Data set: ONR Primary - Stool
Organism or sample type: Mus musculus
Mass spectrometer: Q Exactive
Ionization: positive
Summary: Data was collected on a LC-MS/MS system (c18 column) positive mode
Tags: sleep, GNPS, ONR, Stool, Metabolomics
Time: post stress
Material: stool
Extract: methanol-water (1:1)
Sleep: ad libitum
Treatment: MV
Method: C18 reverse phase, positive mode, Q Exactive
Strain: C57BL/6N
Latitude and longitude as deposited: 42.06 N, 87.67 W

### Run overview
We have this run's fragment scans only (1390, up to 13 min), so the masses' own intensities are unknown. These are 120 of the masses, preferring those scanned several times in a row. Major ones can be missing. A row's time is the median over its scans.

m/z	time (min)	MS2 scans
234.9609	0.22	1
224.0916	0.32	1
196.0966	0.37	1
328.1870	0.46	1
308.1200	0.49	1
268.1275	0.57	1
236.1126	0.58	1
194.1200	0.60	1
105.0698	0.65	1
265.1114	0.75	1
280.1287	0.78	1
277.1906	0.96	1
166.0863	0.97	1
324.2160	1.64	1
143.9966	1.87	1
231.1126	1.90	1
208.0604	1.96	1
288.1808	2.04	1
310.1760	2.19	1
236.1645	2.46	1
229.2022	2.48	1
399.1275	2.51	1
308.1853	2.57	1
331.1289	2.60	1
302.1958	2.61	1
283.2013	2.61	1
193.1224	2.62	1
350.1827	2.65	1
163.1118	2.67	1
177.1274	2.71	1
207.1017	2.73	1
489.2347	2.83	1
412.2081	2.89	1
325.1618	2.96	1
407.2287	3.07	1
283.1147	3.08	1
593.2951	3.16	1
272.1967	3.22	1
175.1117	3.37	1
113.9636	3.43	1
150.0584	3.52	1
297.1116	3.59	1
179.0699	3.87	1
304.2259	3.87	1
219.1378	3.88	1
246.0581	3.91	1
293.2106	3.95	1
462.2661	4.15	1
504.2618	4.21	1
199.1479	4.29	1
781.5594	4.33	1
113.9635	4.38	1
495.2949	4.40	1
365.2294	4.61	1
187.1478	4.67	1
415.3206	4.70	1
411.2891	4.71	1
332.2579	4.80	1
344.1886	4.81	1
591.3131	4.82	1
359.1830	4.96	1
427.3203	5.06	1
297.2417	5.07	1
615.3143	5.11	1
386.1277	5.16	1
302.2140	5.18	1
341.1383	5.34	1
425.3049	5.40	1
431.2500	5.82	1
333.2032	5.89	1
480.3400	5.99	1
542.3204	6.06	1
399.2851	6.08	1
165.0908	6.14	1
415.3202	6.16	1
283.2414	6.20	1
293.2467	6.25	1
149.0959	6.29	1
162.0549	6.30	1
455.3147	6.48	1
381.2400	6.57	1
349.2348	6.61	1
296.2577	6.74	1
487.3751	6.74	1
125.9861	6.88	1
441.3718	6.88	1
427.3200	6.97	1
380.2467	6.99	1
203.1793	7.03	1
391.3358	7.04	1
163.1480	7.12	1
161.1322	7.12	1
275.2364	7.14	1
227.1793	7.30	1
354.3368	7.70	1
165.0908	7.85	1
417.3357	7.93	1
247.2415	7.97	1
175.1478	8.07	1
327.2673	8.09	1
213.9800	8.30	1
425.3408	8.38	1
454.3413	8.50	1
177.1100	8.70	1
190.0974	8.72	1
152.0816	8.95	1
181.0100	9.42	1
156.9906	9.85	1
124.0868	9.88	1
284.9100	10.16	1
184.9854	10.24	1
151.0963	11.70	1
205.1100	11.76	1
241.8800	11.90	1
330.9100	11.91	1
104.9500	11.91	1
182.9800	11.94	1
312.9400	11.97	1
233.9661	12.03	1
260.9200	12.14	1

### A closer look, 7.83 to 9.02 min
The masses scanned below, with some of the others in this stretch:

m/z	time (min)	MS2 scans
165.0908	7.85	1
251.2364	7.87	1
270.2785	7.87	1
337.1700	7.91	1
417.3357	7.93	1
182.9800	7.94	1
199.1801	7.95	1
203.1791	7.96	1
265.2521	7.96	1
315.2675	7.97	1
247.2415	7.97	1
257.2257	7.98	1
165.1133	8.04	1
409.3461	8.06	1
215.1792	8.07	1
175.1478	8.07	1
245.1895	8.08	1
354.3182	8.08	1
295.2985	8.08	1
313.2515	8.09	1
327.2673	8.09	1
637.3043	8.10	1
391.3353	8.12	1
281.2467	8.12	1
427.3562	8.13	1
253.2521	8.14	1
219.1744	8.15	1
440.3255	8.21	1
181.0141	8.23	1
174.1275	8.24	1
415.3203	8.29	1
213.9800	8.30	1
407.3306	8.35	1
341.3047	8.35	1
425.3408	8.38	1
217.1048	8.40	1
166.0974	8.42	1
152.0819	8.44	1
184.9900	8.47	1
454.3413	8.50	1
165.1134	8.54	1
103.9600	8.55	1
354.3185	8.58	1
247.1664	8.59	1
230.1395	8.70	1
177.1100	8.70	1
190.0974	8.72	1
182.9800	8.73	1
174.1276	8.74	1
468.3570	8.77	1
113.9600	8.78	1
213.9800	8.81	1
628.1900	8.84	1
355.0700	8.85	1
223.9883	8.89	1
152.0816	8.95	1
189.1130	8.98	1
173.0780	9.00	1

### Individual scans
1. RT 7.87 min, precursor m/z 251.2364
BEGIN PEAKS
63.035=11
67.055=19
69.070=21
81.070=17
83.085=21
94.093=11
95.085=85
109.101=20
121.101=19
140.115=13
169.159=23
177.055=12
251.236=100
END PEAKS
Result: Ion formula C17H31O+; adduct and structure open.
Ranked candidates for C17H30O [M+H]+: heptadec-1-yn-9-one, C#CCCCCCCC(=O)CCCCCCCC: 0.07 | CCCCCCCCC(=O)C=CC1CCCCC1 (in silico): 0.03 | none of these: 0.90
Peak formulas, by exact mass: 251.236 C17H31O+ (precursor) | 169.159 C11H21O+ loss of C6H10 | 121.101 C9H13+ | 109.101 C8H13+ | 95.085 C7H11+ | 83.085 C6H11+ | 81.070 C6H9+ | 69.070 C5H9+ | 67.055 C5H7+

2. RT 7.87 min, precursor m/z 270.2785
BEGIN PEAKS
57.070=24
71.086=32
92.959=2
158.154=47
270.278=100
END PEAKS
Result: Likely formula C17H35NO ([M+H]+, ion C17H36NO+).
Ranked candidates for C17H35NO [M+H]+: N,N-bis(2-ethylhexyl)formamide, CCCCC(CC)CN(C=O)CC(CC)CCCC: 0.28 | N,N-dioctylformamide, CCCCCCCCN(C=O)CCCCCCCC: 0.06 | N-octylnonanamide, CCCCCCCCNC(=O)CCCCCCCC: 0.04 | none of these: 0.62
Peak formulas, by exact mass: 270.278 C17H36NO+ (precursor) | 158.154 C9H20NO+ | 71.086 C5H11+ | 57.070 C4H9+

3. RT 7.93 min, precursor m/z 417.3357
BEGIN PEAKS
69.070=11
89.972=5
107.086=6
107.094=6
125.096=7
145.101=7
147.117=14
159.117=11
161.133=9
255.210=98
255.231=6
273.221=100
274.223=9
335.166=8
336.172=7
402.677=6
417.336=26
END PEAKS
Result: Formula C27H44O3, ion [M+H]+. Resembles Tigogenin (CC1CCC2(OC1)OC1CC3C4CCC5CC(O)CCC5(C)C4CCC3(C)C1C2C) but not peak for peak; possibly an isomer.
Peak formulas, by exact mass: 417.336 C27H45O3+ (precursor) | 273.221 C19H29O+ | 255.210 C19H27+ | 161.133 C12H17+ | 159.117 C12H15+ | 147.117 C11H15+ | 145.101 C11H13+ | 125.096 C8H13O+ | 69.070 C5H9+

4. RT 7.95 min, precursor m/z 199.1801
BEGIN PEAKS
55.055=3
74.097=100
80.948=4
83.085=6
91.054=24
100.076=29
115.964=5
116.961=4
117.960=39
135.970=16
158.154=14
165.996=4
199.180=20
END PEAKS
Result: Likely formula C11H22N2O ([M+H]+, ion C11H23N2O+). Class: Organic carbonic acids and derivatives.
Ranked candidates for C11H22N2O [M+H]+: 3-cyclohexyl-1,1-diethylurea, CCN(CC)C(=O)NC1CCCCC1: 0.38 | none of these: 0.62
Peak formulas, by exact mass: 199.180 C11H23N2O+ (precursor) | 158.154 C9H20NO+ loss of C2H3N | 100.076 C5H10NO+ loss of C6H13N | 91.054 C7H7+ | 83.085 C6H11+ | 74.097 C4H12N+

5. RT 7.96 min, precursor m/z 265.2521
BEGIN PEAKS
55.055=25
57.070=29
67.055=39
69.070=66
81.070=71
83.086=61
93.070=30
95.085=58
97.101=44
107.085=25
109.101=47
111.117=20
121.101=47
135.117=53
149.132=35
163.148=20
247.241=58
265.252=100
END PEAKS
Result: [M+H-H2O]+ of FA 18:1, C18H34O2; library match, given at the level the spectrum supports.
Peak formulas, by exact mass: 265.252 C18H33O+ (precursor) | 247.241 C18H31+ loss of H2O | 163.148 C12H19+ | 149.132 C11H17+ | 135.117 C10H15+ | 121.101 C9H13+ | 111.117 C8H15+ | 109.101 C8H13+ | 107.085 C8H11+ | 97.101 C7H13+ | 95.085 C7H11+ | 93.070 C7H9+ | 83.086 C6H11+ | 81.070 C6H9+ | 69.070 C5H9+ | 67.055 C5H7+ | 57.070 C4H9+ | 55.055 C4H7+

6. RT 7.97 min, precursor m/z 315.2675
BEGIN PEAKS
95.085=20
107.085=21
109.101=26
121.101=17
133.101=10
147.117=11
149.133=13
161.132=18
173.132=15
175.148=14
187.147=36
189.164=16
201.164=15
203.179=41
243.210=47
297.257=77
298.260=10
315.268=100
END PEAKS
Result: Ion formula C22H35O+; adduct and structure open.
Peak formulas, by exact mass: 315.268 C22H35O+ (precursor) | 297.257 C22H33+ loss of H2O | 243.210 C18H27+ loss of C4H8O | 203.179 C15H23+ | 201.164 C15H21+ | 189.164 C14H21+ | 187.147 C14H19+ | 175.148 C13H19+ | 173.132 C13H17+ | 161.132 C12H17+ | 149.133 C11H17+ | 147.117 C11H15+ | 133.101 C10H13+ | 121.101 C9H13+ | 109.101 C8H13+ | 107.085 C8H11+ | 95.085 C7H11+

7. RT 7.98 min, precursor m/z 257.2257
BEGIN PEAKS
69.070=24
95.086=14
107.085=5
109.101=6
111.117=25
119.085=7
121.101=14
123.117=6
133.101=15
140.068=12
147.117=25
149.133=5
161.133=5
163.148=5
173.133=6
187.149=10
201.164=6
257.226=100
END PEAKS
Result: Ion formula C19H29+; adduct and structure open.
Peak formulas, by exact mass: 257.226 C19H29+ (precursor) | 201.164 C15H21+ loss of C4H8 | 173.133 C13H17+ loss of C6H12 | 163.148 C12H19+ loss of C7H10 | 161.133 C12H17+ loss of C7H12 | 149.133 C11H17+ | 147.117 C11H15+ | 133.101 C10H13+ | 123.117 C9H15+ | 121.101 C9H13+ | 119.085 C9H11+ | 111.117 C8H15+ | 109.101 C8H13+ | 107.085 C8H11+ | 95.086 C7H11+ | 69.070 C5H9+

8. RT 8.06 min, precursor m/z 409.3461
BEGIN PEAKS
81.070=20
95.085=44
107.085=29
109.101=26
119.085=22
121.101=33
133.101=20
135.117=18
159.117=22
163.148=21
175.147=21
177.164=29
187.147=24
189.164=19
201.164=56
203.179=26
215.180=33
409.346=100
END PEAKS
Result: Ion formula C29H45O+; adduct and structure open.
Peak formulas, by exact mass: 409.346 C29H45O+ (precursor) | 215.180 C16H23+ | 203.179 C15H23+ | 201.164 C15H21+ | 189.164 C14H21+ | 187.147 C14H19+ | 177.164 C13H21+ | 175.147 C13H19+ | 163.148 C12H19+ | 159.117 C12H15+ | 135.117 C10H15+ | 133.101 C10H13+ | 121.101 C9H13+ | 119.085 C9H11+ | 109.101 C8H13+ | 107.085 C8H11+ | 95.085 C7H11+ | 81.070 C6H9+

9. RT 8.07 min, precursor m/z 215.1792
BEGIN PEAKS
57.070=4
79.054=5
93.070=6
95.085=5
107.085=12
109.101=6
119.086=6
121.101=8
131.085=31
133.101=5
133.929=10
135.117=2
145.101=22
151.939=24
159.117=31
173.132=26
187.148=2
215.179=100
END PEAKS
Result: Ion formula C16H23+; adduct and structure open.
Peak formulas, by exact mass: 215.179 C16H23+ (precursor) | 187.148 C14H19+ loss of C2H4 | 173.132 C13H17+ loss of C3H6 | 159.117 C12H15+ loss of C4H8 | 145.101 C11H13+ loss of C5H10 | 135.117 C10H15+ loss of C6H8 | 133.101 C10H13+ loss of C6H10 | 131.085 C10H11+ loss of C6H12 | 121.101 C9H13+ loss of C7H10 | 119.086 C9H11+ loss of C7H12 | 109.101 C8H13+ | 107.085 C8H11+ | 95.085 C7H11+ | 93.070 C7H9+ | 79.054 C6H7+ | 57.070 C4H9+

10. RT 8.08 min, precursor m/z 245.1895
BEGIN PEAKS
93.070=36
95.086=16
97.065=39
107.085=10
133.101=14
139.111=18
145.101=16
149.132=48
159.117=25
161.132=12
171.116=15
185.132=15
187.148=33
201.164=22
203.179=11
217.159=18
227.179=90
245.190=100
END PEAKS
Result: Ion formula C17H25O+; adduct and structure open.
Peak formulas, by exact mass: 245.190 C17H25O+ (precursor) | 227.179 C17H23+ loss of H2O | 217.159 C15H21O+ loss of C2H4 | 203.179 C15H23+ loss of C2H2O | 201.164 C15H21+ loss of C2H4O | 187.148 C14H19+ loss of C3H6O | 185.132 C14H17+ loss of C3H8O | 171.116 C13H15+ loss of C4H10O | 161.132 C12H17+ loss of C5H8O | 159.117 C12H15+ loss of C5H10O | 149.132 C11H17+ loss of C6H8O | 145.101 C11H13+ | 139.111 C9H15O+ | 133.101 C10H13+ | 107.085 C8H11+ | 97.065 C6H9O+ | 95.086 C7H11+ | 93.070 C7H9+

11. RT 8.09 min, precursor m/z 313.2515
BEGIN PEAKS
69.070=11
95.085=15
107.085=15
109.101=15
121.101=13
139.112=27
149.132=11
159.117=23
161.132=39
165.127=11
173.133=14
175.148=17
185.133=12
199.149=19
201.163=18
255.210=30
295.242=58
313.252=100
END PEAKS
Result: Ion formula C22H33O+; adduct and structure open.
Ranked candidates: CC(C=O)C1CCC2C3=CC=C4CCCCC4(C)C3CCC21C as [M+H]+: 0.11 | CC(C=O)C1CCC2C3CC=C4CC(O)CCC4(C)C3CCC12C as [M+H-H2O]+: 0.08 | CC(=O)C1CCC2C3=CC=C4CC(C)CCC4(C)C3CCC12C as [M+H]+: 0.04 | CC(=O)C1C(C)CC2C3CCC4CC=CCC4(C)C3=CCC21C as [M+H]+: 0.04 | none of these: 0.73
Peak formulas, by exact mass: 313.252 C22H33O+ (precursor) | 295.242 C22H31+ loss of H2O | 255.210 C19H27+ loss of C3H6O | 201.163 C15H21+ | 199.149 C15H19+ | 185.133 C14H17+ | 175.148 C13H19+ | 173.133 C13H17+ | 165.127 C11H17O+ | 161.132 C12H17+ | 159.117 C12H15+ | 149.132 C11H17+ | 139.112 C9H15O+ | 121.101 C9H13+ | 109.101 C8H13+ | 107.085 C8H11+ | 95.085 C7H11+ | 69.070 C5H9+

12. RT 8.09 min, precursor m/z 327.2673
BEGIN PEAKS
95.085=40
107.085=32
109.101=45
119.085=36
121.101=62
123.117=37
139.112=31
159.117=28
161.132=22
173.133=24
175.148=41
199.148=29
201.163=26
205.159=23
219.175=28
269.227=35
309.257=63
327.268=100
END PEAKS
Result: Ion formula C23H35O+; adduct and structure open.
Peak formulas, by exact mass: 327.268 C23H35O+ (precursor) | 309.257 C23H33+ loss of H2O | 269.227 C20H29+ loss of C3H6O | 219.175 C15H23O+ | 205.159 C14H21O+ | 201.163 C15H21+ | 199.148 C15H19+ | 175.148 C13H19+ | 173.133 C13H17+ | 161.132 C12H17+ | 159.117 C12H15+ | 139.112 C9H15O+ | 123.117 C9H15+ | 121.101 C9H13+ | 119.085 C9H11+ | 109.101 C8H13+ | 107.085 C8H11+ | 95.085 C7H11+

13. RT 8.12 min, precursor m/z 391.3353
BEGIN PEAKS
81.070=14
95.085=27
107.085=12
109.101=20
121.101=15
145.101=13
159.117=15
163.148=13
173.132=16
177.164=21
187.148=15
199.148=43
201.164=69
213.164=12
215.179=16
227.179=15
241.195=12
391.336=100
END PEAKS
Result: Ion formula C29H43+; adduct and structure open. This ion alone may not settle the call.
Peak formulas, by exact mass: 391.336 C29H43+ (precursor) | 241.195 C18H25+ | 227.179 C17H23+ | 215.179 C16H23+ | 213.164 C16H21+ | 201.164 C15H21+ | 199.148 C15H19+ | 187.148 C14H19+ | 177.164 C13H21+ | 173.132 C13H17+ | 163.148 C12H19+ | 159.117 C12H15+ | 145.101 C11H13+ | 121.101 C9H13+ | 109.101 C8H13+ | 107.085 C8H11+ | 95.085 C7H11+ | 81.070 C6H9+

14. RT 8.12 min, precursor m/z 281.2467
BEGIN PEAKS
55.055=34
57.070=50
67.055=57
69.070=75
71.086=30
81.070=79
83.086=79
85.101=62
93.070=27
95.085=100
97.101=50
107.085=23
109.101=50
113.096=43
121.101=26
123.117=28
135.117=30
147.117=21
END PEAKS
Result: Ion formula C18H33O2+; adduct and structure open.
Peak formulas, by exact mass: 147.117 C11H15+ | 135.117 C10H15+ | 123.117 C9H15+ | 121.101 C9H13+ | 113.096 C7H13O+ | 109.101 C8H13+ | 107.085 C8H11+ | 97.101 C7H13+ | 95.085 C7H11+ | 93.070 C7H9+ | 85.101 C6H13+ | 83.086 C6H11+ | 81.070 C6H9+ | 71.086 C5H11+ | 69.070 C5H9+ | 67.055 C5H7+ | 57.070 C4H9+ | 55.055 C4H7+

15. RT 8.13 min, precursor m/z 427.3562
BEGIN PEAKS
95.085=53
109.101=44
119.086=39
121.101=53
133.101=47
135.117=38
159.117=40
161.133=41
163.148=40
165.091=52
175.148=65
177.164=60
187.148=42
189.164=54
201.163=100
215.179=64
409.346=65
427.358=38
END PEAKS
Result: Ion formula C29H47O2+; adduct and structure open.
Peak formulas, by exact mass: 427.358 C29H47O2+ (precursor) | 409.346 C29H45O+ loss of H2O | 215.179 C16H23+ | 201.163 C15H21+ | 189.164 C14H21+ | 187.148 C14H19+ | 177.164 C13H21+ | 175.148 C13H19+ | 165.091 C10H13O2+ | 163.148 C12H19+ | 161.133 C12H17+ | 159.117 C12H15+ | 135.117 C10H15+ | 133.101 C10H13+ | 121.101 C9H13+ | 119.086 C9H11+ | 109.101 C8H13+ | 95.085 C7H11+

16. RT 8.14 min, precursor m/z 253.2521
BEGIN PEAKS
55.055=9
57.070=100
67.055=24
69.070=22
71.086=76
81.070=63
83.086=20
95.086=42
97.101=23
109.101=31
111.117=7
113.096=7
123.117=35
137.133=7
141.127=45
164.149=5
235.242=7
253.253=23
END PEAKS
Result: Ion formula C17H33O+; adduct and structure open. Class: Fatty Acyls.
Peak formulas, by exact mass: 253.253 C17H33O+ (precursor) | 235.242 C17H31+ loss of H2O | 141.127 C9H17O+ | 137.133 C10H17+ | 123.117 C9H15+ | 113.096 C7H13O+ | 111.117 C8H15+ | 109.101 C8H13+ | 97.101 C7H13+ | 95.086 C7H11+ | 83.086 C6H11+ | 81.070 C6H9+ | 71.086 C5H11+ | 69.070 C5H9+ | 67.055 C5H7+ | 57.070 C4H9+ | 55.055 C4H7+

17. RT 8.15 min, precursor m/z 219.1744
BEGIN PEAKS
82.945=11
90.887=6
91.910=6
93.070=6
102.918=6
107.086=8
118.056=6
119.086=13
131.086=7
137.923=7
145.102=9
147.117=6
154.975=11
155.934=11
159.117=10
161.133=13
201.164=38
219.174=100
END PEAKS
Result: Ion formula C15H23O+; adduct and structure open.
Peak formulas, by exact mass: 219.174 C15H23O+ (precursor) | 201.164 C15H21+ loss of H2O | 161.133 C12H17+ loss of C3H6O | 159.117 C12H15+ loss of C3H8O | 147.117 C11H15+ loss of C4H8O | 145.102 C11H13+ loss of C4H10O | 131.086 C10H11+ loss of C5H12O | 119.086 C9H11+ | 107.086 C8H11+ | 93.070 C7H9+

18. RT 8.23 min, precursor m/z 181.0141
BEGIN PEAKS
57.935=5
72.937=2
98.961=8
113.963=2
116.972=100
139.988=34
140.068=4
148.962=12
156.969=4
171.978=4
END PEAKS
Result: Likely inorganic or metal-containing ion.

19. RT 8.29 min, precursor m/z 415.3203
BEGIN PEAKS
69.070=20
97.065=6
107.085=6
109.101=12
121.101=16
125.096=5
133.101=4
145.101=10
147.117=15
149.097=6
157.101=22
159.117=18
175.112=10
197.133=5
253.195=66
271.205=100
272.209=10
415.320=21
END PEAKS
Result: Neutral formula C27H42O3 ([M+H]+); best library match diosgenin, SMILES CC1CCC2(OC1)OC1CC3C4CC=C5CC(O)CCC5(C)C4CCC3(C)C1C2C.
Peak formulas, by exact mass: 415.320 C27H43O3+ (precursor) | 271.205 C19H27O+ | 253.195 C19H25+ | 197.133 C15H17+ | 175.112 C12H15O+ | 159.117 C12H15+ | 157.101 C12H13+ | 147.117 C11H15+ | 145.101 C11H13+ | 133.101 C10H13+ | 121.101 C9H13+ | 109.101 C8H13+ | 107.085 C8H11+ | 69.070 C5H9+

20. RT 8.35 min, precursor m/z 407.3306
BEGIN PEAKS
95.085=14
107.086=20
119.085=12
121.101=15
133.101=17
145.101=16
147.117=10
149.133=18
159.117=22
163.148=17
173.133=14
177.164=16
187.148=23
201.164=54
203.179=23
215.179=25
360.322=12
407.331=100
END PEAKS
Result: Best ion formula, uncertain: C29H43O+.
Peak formulas, by exact mass: 407.331 C29H43O+ (precursor) | 215.179 C16H23+ | 203.179 C15H23+ | 201.164 C15H21+ | 187.148 C14H19+ | 177.164 C13H21+ | 173.133 C13H17+ | 163.148 C12H19+ | 159.117 C12H15+ | 149.133 C11H17+ | 147.117 C11H15+ | 145.101 C11H13+ | 133.101 C10H13+ | 121.101 C9H13+ | 119.085 C9H11+ | 107.086 C8H11+ | 95.085 C7H11+

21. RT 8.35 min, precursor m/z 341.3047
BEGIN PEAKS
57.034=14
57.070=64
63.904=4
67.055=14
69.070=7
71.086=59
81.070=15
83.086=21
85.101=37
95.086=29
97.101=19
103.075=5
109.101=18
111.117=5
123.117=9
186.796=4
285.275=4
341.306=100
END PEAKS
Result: Ion formula C21H41O3+; adduct and structure open. Class: Glycerolipids.
Peak formulas, by exact mass: 341.306 C21H41O3+ (precursor) | 123.117 C9H15+ | 111.117 C8H15+ | 109.101 C8H13+ | 103.075 C5H11O2+ | 97.101 C7H13+ | 95.086 C7H11+ | 85.101 C6H13+ | 83.086 C6H11+ | 81.070 C6H9+ | 71.086 C5H11+ | 69.070 C5H9+ | 67.055 C5H7+ | 57.070 C4H9+ | 57.034 C3H5O+

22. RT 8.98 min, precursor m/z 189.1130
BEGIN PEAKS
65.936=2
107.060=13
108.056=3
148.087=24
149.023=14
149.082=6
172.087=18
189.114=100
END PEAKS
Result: Ion formula C10H13N4+; adduct and structure open.
Peak formulas, by exact mass: 189.114 C10H13N4+ (precursor) | 172.087 C10H10N3+ loss of NH3 | 149.082 C7H9N4+ loss of C3H4 | 148.087 C8H10N3+ loss of C2H3N | 108.056 C5H6N3+ loss of C5H7N | 107.060 C6H7N2+ loss of C4H6N2

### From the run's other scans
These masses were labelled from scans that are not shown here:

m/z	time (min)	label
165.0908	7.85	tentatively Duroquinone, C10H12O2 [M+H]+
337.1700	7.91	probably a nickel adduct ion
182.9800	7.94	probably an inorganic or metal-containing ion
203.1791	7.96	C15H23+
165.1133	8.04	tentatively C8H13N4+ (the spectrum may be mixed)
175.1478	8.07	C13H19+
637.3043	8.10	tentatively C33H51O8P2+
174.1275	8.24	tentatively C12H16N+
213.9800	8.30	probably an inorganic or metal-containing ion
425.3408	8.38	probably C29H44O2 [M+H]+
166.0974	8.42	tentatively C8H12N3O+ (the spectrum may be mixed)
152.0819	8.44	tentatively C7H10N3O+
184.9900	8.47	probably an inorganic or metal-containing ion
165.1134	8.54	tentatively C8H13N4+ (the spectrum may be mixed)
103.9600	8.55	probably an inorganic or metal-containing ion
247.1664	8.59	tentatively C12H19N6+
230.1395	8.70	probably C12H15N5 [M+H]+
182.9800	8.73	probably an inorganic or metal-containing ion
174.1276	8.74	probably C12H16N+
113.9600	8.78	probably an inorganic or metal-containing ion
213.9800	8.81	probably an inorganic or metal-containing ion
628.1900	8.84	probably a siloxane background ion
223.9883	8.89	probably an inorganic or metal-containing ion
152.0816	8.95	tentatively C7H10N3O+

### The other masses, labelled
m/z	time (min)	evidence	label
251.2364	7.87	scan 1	C17H31O+
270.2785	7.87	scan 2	probably C17H35NO [M+H]+
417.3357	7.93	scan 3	tentatively Tigogenin or an isomer, C27H44O3 [M+H]+
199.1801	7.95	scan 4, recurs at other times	probably C11H22N2O [M+H]+ (perhaps background, or a peak's tail)
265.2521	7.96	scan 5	putatively FA 18:1, C18H34O2 [M+H-H2O]+
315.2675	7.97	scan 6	C22H35O+
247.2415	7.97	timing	probably [M+H-2H2O]+ of the molecule that gives 265.2521 (putatively FA 18:1)
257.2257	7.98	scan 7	C19H29+
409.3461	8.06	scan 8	C29H45O+
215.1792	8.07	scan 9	C16H23+
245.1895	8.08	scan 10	C17H25O+
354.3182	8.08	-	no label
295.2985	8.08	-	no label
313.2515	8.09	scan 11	C22H33O+
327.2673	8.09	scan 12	C23H35O+
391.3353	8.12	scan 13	probably C29H43+
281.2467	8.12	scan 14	C18H33O2+
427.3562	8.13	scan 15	C29H47O2+
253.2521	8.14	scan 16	C17H33O+
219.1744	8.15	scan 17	C15H23O+
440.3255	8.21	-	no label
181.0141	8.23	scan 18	probably an inorganic or metal-containing ion
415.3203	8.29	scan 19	putatively diosgenin, C27H42O3 [M+H]+
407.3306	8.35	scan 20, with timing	probably [M+H-H2O]+ of the molecule that gives 425.3408 (C29H44O2)
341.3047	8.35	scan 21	C21H41O3+
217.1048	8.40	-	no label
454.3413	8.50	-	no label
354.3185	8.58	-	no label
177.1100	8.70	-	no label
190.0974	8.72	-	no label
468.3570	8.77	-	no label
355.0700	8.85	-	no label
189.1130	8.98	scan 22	C10H13N4+
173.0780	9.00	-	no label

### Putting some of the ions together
- At 7.96 min, 2 masses probably come from one molecule, putatively FA 18:1 (C18H34O2): 265.2521 [M+H-H2O]+ and 247.2415 [M+H-2H2O]+.
- At 8.38 min, 2 masses probably come from one molecule, C29H44O2: 425.3408 [M+H]+ and 407.3306 [M+H-H2O]+.